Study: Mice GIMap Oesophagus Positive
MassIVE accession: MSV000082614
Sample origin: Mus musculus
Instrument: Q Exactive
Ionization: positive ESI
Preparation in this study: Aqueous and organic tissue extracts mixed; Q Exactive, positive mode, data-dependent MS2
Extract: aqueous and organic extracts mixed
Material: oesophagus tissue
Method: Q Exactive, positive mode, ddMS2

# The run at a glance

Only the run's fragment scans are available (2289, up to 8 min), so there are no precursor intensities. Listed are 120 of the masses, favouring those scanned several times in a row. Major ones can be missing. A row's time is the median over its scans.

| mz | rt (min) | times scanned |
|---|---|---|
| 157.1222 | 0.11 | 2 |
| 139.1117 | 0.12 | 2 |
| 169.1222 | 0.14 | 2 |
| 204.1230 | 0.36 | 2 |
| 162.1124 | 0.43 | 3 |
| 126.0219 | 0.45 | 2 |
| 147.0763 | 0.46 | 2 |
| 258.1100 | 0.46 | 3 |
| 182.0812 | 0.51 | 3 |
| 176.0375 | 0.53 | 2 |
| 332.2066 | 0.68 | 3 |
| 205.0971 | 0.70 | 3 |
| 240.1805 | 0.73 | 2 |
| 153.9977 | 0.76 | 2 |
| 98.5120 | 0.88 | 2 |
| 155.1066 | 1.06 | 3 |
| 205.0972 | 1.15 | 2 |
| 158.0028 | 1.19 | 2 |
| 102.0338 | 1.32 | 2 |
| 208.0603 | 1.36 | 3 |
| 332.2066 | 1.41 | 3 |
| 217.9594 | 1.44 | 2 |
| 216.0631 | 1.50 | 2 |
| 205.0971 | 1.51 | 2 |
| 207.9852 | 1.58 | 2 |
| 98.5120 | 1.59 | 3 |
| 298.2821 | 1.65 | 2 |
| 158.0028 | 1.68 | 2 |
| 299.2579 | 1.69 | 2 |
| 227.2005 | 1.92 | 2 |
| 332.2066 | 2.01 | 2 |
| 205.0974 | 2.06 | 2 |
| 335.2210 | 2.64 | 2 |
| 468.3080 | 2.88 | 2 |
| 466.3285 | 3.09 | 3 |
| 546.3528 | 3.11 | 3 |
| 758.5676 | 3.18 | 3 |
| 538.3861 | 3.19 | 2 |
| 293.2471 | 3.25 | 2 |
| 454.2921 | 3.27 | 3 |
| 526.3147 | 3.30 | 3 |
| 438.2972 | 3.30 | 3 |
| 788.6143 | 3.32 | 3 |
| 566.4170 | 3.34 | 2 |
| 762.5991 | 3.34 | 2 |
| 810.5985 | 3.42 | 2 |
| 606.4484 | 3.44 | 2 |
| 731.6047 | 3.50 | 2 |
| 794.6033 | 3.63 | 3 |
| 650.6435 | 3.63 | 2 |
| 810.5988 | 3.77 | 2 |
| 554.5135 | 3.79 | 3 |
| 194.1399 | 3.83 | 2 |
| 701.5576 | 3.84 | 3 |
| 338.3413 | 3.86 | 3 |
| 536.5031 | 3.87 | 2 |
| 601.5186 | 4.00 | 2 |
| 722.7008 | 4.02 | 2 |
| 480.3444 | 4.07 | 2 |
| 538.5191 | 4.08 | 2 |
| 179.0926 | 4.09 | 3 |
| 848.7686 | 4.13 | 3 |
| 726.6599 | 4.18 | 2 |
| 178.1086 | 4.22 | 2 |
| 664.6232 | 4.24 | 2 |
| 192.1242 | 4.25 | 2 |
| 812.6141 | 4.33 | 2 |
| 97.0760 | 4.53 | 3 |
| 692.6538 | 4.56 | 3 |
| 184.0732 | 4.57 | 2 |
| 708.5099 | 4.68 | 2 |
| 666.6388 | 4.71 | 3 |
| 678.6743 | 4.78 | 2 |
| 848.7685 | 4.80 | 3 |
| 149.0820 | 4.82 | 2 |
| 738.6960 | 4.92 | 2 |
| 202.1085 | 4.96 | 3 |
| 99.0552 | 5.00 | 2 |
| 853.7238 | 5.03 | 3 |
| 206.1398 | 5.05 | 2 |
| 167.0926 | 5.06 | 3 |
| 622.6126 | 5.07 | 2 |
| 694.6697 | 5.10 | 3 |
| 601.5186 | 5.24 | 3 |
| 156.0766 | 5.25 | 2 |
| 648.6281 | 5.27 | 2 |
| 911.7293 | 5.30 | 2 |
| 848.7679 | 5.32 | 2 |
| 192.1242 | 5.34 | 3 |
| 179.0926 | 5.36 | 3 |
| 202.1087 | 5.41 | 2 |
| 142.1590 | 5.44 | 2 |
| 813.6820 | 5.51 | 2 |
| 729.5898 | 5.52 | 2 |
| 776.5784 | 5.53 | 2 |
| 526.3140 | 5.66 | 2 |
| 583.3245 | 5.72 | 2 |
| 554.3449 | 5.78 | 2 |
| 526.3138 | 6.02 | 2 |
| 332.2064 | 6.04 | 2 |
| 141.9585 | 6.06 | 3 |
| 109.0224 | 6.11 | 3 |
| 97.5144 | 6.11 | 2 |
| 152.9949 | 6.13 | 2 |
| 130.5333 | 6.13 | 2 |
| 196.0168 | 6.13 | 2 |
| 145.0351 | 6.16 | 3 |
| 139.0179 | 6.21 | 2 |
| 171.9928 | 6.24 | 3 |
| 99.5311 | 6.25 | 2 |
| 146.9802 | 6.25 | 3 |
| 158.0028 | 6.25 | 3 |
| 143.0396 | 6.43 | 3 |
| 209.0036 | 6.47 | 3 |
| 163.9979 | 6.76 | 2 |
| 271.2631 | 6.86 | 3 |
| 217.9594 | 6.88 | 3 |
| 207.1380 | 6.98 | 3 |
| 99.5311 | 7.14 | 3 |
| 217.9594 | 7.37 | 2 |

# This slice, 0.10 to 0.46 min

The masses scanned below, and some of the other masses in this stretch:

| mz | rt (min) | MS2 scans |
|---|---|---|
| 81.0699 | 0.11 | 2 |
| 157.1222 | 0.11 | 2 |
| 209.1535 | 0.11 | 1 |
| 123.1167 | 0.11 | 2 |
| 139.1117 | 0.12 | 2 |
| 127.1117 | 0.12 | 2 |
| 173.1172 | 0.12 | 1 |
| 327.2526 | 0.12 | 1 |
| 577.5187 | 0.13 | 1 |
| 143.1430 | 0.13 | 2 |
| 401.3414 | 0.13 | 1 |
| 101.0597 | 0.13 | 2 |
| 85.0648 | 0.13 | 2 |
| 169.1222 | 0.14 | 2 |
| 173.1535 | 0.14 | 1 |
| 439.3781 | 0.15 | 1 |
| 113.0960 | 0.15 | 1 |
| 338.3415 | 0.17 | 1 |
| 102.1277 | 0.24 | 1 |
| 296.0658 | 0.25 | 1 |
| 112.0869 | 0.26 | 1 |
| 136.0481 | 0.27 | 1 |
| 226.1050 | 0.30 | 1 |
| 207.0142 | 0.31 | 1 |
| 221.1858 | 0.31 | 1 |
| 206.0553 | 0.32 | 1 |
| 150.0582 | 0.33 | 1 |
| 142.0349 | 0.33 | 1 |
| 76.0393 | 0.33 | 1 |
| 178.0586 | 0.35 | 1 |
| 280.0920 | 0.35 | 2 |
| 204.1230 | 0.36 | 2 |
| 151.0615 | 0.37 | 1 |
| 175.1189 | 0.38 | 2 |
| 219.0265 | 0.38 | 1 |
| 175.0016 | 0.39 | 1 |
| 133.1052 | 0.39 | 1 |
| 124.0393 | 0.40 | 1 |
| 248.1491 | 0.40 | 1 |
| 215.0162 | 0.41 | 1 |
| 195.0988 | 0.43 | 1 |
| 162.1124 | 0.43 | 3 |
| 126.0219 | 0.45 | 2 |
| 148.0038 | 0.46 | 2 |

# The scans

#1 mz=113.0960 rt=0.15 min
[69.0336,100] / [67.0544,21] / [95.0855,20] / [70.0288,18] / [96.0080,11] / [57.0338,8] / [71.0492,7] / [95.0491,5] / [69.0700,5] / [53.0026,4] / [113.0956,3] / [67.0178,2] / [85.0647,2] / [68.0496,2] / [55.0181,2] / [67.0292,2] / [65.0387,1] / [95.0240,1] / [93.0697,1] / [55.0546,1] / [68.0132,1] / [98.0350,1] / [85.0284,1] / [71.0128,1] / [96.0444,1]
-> Ion C7H13O+, likely [M+H]+ of C7H12O; structure open.
Candidates for C7H12O [M+H]+, with the chance of each: 4-Heptenal, CCC=CCCC=O: 0.26; 2-methylcyclohexanone, CC1CCCCC1=O: 0.07; 1-Hepten-3-one, C=CC(=O)CCCC: 0.05; 1,6-Heptadien-4-ol, C=CCC(O)CC=C: 0.03; not listed: 0.59
Peak formulas, by exact mass: 57.0338 C3H5O+ loss of C4H8; 67.0544 C5H7+ loss of C2H6O; 69.0336 C4H5O+ loss of C3H8; 69.0700 C5H9+ loss of C2H4O; 71.0492 C4H7O+ loss of C3H6; 95.0855 C7H11+ loss of H2O; 113.0956 C7H13O+ (precursor)

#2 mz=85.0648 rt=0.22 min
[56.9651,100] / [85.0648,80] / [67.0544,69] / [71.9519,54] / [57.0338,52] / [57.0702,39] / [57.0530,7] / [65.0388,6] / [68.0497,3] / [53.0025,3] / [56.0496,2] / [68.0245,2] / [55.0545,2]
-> Ion C5H9O+, likely [M+H]+ of C5H8O; structure open.
Candidates for C5H8O [M+H]+, with the chance of each: Ethyl vinyl ketone, C=CC(=O)CC: 0.19; 4-pentenal, C=CCCC=O: 0.04; pent-3-en-2-one, CC=CC(C)=O: 0.04; not listed: 0.73
Peak formulas, by exact mass: 57.0338 C3H5O+ loss of C2H4; 57.0702 C4H9+ loss of CO; 67.0544 C5H7+ loss of H2O; 85.0648 C5H9O+ (precursor)

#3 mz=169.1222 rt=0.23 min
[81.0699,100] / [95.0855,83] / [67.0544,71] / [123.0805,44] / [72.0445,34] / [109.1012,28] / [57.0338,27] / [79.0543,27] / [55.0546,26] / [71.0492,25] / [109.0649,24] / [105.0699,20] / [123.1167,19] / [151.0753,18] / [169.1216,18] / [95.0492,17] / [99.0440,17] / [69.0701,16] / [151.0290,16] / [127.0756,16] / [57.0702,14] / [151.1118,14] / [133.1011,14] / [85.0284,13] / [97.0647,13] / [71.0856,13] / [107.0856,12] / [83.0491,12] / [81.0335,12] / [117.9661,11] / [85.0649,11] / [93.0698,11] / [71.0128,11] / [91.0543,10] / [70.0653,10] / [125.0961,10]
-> Comes out with scan 2, and the two masses fit one molecule, C5H8O, as [M+H]+ there and [2M+H]+ here. Without that clue: Losses from the precursor: C3H6 to 127.0756, CH2O2 to 123.1167, C2H6O to 123.0805, C2H4O2 to 109.1012. Fragments with one fitting formula: 151.1118 C10H15O+, 127.0756 C7H11O2+, 125.0961 C8H13O+, 123.1167 C9H15+, 123.0805 C8H11O+, 109.1012 C8H13+, 109.0649 C7H9O+, 107.0856 C8H11+, 99.0440 C5H7O2+, 97.0647 C6H9O+, 95.0855 C7H11+, 95.0492 C6H7O+, 93.0698 C7H9+, 85.0649 C5H9O+, 85.0284 C4H5O2+, 83.0491 C5H7O+, 81.0699 C6H9+, 81.0335 C5H5O+, 79.0543 C6H7+, 71.0856 C5H11+, 71.0492 C4H7O+, 71.0128 C3H3O2+, 69.0701 C5H9+, 67.0544 C5H7+, 57.0702 C4H9+, 57.0338 C3H5O+, 55.0546 C4H7+.

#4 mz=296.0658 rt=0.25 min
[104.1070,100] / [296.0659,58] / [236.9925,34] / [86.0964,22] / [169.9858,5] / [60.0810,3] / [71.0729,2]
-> Likely Glycero-3-phosphocholine, C[N+](C)(C)CCOP(=O)([O-])OCC(O)CO (C8H20NO6P, [M+K]+).
Candidates for C8H20NO6P [M+K]+, with the chance of each: Glycero-3-phosphocholine, C[N+](C)(C)CCOP(=O)([O-])OCC(O)CO: 0.78; not listed: 0.22
Peak formulas, by exact mass: 86.0964 C5H12N+; 104.1070 C5H14NO+ choline; 236.9925 C5H11KO6P+ from *CCOP(=O)([O-])OCC(O)CO; 296.0659 C8H20KNO6P+ (precursor)

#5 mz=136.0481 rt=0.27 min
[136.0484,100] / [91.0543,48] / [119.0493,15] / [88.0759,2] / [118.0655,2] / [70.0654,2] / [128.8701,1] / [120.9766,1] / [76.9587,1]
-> Ion formula C4H7N3NaO+; adduct and structure open. This ion alone may not settle the call.

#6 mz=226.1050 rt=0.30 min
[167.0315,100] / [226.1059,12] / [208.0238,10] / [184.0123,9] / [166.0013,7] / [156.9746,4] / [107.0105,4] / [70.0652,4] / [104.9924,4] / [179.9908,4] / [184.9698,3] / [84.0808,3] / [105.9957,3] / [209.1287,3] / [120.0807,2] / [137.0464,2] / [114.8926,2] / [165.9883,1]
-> Likely Acetylcarnitine, CC(=O)OC(CC(=O)O)C[N+](C)(C)C (C9H17NO4, [M+Na]+).
Candidates for C9H18NO4 [M+Na]+, with the chance of each: Acetylcarnitine, CC(=O)OC(CC(=O)O)C[N+](C)(C)C: 0.75; not listed: 0.25
Peak formulas, by exact mass: 167.0315 C6H8NaO4+ loss of C3H9N; 226.1059 C9H17NNaO4+ (precursor)

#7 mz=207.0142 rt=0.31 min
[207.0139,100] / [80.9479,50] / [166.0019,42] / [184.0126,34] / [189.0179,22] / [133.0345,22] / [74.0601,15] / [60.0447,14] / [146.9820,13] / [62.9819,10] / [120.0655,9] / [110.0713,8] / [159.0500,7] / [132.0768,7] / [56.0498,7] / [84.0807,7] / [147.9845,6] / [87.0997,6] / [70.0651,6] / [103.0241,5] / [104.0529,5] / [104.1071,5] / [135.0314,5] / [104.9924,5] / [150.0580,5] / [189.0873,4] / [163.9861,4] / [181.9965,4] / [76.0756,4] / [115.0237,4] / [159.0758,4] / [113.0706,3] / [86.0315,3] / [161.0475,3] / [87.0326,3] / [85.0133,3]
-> Unknown.

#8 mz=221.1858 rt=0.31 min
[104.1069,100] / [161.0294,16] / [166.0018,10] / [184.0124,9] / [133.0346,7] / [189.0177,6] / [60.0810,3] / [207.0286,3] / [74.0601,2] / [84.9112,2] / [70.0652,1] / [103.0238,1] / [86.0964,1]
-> Fragments with one fitting formula: 104.1069 C5H14NO+. Tentative formulas, best first: C10H25N2O3+, score 0.17.

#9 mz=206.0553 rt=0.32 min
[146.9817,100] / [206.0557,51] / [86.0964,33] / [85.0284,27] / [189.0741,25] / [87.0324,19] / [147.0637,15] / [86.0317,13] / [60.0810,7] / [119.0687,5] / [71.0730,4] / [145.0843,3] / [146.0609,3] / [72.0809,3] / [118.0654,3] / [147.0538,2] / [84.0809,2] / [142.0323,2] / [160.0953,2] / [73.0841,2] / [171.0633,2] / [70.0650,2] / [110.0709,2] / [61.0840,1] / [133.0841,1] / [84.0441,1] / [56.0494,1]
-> Tentatively Phosphocholine, C[N+](C)(C)CCOP(=O)([O-])O (C5H14NO4P, [M+Na]+).
Candidates for C5H14NO4P [M+Na]+, with the chance of each: Phosphocholine, C[N+](C)(C)CCOP(=O)([O-])O: 0.64; not listed: 0.36
Peak formulas, by exact mass: 60.0810 C3H10N+; 86.0964 C5H12N+; 146.9817 C2H5NaO4P+ loss of C3H9N; 206.0557 C5H14NNaO4P+ (precursor)

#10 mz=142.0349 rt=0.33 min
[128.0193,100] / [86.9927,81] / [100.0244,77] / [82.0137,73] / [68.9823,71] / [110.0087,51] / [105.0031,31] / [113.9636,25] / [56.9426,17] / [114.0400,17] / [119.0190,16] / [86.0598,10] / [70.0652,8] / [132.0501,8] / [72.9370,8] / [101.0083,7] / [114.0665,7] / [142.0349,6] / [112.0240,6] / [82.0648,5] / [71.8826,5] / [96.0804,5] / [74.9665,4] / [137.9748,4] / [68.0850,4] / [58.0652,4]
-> Losses from the precursor: CO to 114.0400, CH4O to 110.0087, C2H2O to 100.0244, C2H4O2 to 82.0137.

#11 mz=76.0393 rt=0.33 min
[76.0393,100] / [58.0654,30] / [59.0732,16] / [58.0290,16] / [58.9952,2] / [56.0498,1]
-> Ion formula C2H6NO2+; adduct and structure open.

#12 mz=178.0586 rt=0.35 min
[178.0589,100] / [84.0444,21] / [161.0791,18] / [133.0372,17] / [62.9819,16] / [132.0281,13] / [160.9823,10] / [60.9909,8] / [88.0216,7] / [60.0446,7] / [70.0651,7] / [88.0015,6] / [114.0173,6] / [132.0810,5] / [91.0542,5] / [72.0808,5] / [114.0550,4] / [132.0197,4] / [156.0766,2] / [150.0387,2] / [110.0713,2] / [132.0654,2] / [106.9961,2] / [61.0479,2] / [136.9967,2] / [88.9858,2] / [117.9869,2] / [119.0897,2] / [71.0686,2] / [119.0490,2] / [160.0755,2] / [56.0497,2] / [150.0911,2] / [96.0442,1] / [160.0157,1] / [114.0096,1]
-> Ion formula C6H9N3NaO2+; adduct and structure open. This scan alone may not settle the call.

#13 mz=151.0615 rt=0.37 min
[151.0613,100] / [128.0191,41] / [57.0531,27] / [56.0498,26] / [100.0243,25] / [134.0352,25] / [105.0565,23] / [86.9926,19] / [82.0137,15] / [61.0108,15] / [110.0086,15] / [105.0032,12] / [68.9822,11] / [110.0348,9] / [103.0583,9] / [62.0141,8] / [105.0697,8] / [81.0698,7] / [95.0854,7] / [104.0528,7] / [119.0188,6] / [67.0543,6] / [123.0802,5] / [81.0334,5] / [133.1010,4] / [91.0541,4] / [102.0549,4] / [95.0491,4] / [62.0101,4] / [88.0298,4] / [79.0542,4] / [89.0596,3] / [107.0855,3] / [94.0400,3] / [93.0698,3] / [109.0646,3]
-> Ion formula C5H12NO2S+; adduct and structure open. The selected precursor is its M+1 isotope peak.

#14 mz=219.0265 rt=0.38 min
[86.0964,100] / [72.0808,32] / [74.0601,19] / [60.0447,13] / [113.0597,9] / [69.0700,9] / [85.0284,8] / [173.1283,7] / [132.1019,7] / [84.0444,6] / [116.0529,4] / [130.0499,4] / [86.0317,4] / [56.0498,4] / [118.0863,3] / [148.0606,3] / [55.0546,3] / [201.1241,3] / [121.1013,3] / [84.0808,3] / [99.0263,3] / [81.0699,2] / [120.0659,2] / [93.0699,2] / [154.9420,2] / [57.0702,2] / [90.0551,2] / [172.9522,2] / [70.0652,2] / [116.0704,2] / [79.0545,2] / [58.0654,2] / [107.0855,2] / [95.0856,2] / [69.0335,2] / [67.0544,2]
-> Fragments with one fitting formula: 85.0284 C4H5O2+, 84.0444 C4H6NO+, 74.0601 C3H8NO+, 60.0447 C2H6NO+.

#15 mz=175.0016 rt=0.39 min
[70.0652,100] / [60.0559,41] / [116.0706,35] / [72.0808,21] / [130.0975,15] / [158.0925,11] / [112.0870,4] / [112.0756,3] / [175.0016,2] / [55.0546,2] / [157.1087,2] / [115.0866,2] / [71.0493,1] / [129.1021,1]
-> Unknown.

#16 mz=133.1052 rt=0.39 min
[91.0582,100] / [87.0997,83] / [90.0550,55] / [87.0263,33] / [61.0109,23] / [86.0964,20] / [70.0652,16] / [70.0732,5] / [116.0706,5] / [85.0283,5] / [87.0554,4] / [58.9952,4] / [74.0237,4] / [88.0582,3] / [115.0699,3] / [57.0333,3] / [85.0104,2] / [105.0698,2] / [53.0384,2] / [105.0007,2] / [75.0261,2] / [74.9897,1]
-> Ion formula C6H14NO2+; adduct and structure open. The selected precursor is its M+1 isotope peak.

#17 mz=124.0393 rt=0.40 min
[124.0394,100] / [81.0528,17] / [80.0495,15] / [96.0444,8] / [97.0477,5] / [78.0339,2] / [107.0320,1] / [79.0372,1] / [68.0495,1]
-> Ion formula C6H6NO2+; adduct and structure open.
Peak formulas, by exact mass: 78.0339 C5H4N+ loss of CH2O2; 80.0495 C5H6N+ loss of CO2; 96.0444 C5H6NO+ loss of CO; 124.0394 C6H6NO2+ (precursor)

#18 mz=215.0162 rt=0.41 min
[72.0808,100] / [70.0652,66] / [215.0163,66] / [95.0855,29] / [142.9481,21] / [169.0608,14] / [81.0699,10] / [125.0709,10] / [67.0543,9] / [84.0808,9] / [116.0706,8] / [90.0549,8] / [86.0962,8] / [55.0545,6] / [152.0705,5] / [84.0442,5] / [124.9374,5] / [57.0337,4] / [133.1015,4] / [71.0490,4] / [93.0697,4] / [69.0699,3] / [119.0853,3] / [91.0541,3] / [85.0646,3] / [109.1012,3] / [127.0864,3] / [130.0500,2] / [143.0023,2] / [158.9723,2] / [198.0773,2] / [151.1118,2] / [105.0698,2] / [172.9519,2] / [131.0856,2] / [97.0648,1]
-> Not annotated.

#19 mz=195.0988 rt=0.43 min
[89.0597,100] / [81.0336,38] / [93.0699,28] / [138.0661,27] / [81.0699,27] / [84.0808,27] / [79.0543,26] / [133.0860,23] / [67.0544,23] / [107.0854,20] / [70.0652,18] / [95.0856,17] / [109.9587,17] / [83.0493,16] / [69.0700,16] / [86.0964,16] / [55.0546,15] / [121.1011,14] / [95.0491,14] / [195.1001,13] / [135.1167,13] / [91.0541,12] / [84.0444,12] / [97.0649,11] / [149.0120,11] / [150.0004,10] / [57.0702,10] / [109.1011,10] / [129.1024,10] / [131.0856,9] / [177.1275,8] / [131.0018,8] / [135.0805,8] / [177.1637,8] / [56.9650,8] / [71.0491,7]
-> Fragments with one fitting formula: 138.0661 C6H8N3O+, 133.0860 C6H13O3+, 129.1024 C6H13N2O+, 109.1011 C8H13+, 97.0649 C6H9O+, 95.0856 C7H11+, 89.0597 C4H9O2+, 86.0964 C5H12N+, 84.0808 C5H10N+, 83.0493 C5H7O+, 81.0699 C6H9+, 71.0491 C4H7O+, 70.0652 C4H8N+, 69.0700 C5H9+, 67.0544 C5H7+, 57.0702 C4H9+, 55.0546 C4H7+.

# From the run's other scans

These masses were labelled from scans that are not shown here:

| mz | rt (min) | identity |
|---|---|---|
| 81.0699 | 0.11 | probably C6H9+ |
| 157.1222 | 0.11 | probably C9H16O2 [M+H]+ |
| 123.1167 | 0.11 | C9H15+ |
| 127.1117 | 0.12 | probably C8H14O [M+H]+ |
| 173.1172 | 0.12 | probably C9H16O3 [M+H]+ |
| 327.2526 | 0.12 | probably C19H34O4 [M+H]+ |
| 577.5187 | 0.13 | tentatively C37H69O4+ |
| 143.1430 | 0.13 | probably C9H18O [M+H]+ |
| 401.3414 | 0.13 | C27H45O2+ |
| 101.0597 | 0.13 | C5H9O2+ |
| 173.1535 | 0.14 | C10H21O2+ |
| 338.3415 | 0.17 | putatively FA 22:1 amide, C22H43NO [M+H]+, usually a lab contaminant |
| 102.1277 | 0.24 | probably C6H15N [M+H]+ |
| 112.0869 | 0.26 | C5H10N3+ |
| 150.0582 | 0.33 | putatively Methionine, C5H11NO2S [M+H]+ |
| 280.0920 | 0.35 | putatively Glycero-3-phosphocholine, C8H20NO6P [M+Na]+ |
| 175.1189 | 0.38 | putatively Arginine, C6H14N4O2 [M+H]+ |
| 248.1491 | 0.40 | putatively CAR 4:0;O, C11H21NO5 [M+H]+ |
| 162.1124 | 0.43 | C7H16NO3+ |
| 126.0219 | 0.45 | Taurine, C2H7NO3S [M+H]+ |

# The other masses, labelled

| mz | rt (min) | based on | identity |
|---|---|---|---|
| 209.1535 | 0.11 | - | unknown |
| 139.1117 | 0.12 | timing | probably [M+H-H2O]+ of the molecule that gives 157.1222 (C9H16O2) |
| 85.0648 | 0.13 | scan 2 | probably C5H8O [M+H]+ |
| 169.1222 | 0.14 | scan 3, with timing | probably [2M+H]+ of the molecule that gives 85.0648 (C5H8O) |
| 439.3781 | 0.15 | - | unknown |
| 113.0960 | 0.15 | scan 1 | probably C7H12O [M+H]+ |
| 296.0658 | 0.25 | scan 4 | likely Glycero-3-phosphocholine, C8H20NO6P [M+K]+ |
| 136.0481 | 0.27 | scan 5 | probably C4H7N3NaO+ |
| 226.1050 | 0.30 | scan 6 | likely Acetylcarnitine, C9H17NO4 [M+Na]+ |
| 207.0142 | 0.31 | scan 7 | unknown |
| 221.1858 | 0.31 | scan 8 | unknown |
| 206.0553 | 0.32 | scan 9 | tentatively Phosphocholine, C5H14NO4P [M+Na]+ |
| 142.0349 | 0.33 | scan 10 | unknown |
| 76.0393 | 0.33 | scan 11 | probably C2H6NO2+ |
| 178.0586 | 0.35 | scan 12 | probably C6H9N3NaO2+ |
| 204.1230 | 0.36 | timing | probably [M+H]+ of the molecule that gives 226.1050 (likely Acetylcarnitine) |
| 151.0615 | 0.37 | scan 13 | perhaps an isotope peak of C5H12NO2S+ |
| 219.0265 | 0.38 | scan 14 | unknown |
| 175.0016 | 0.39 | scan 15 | unknown |
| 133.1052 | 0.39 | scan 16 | perhaps an isotope peak of C6H14NO2+ |
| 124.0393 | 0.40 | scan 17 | C6H6NO2+ |
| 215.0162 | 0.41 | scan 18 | unknown |
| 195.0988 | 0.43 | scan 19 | unknown |
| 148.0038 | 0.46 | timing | probably [M+Na]+ of the molecule that gives 126.0219 (Taurine) |

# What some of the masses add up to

- At 0.11 min, 2 masses probably come from one molecule, C9H16O2: 157.1222 [M+H]+ and 139.1117 [M+H-H2O]+.
- At 0.13 min, 2 masses probably come from one molecule, C5H8O: 85.0648 [M+H]+ and 169.1222 [2M+H]+.
- At 0.30 min, 2 masses probably come from one molecule, likely Acetylcarnitine (C9H17NO4): 226.1050 [M+Na]+ and 204.1230 [M+H]+.
- At 0.45 min, 2 masses probably come from one molecule, Taurine (C2H7NO3S): 126.0219 [M+H]+ and 148.0038 [M+Na]+.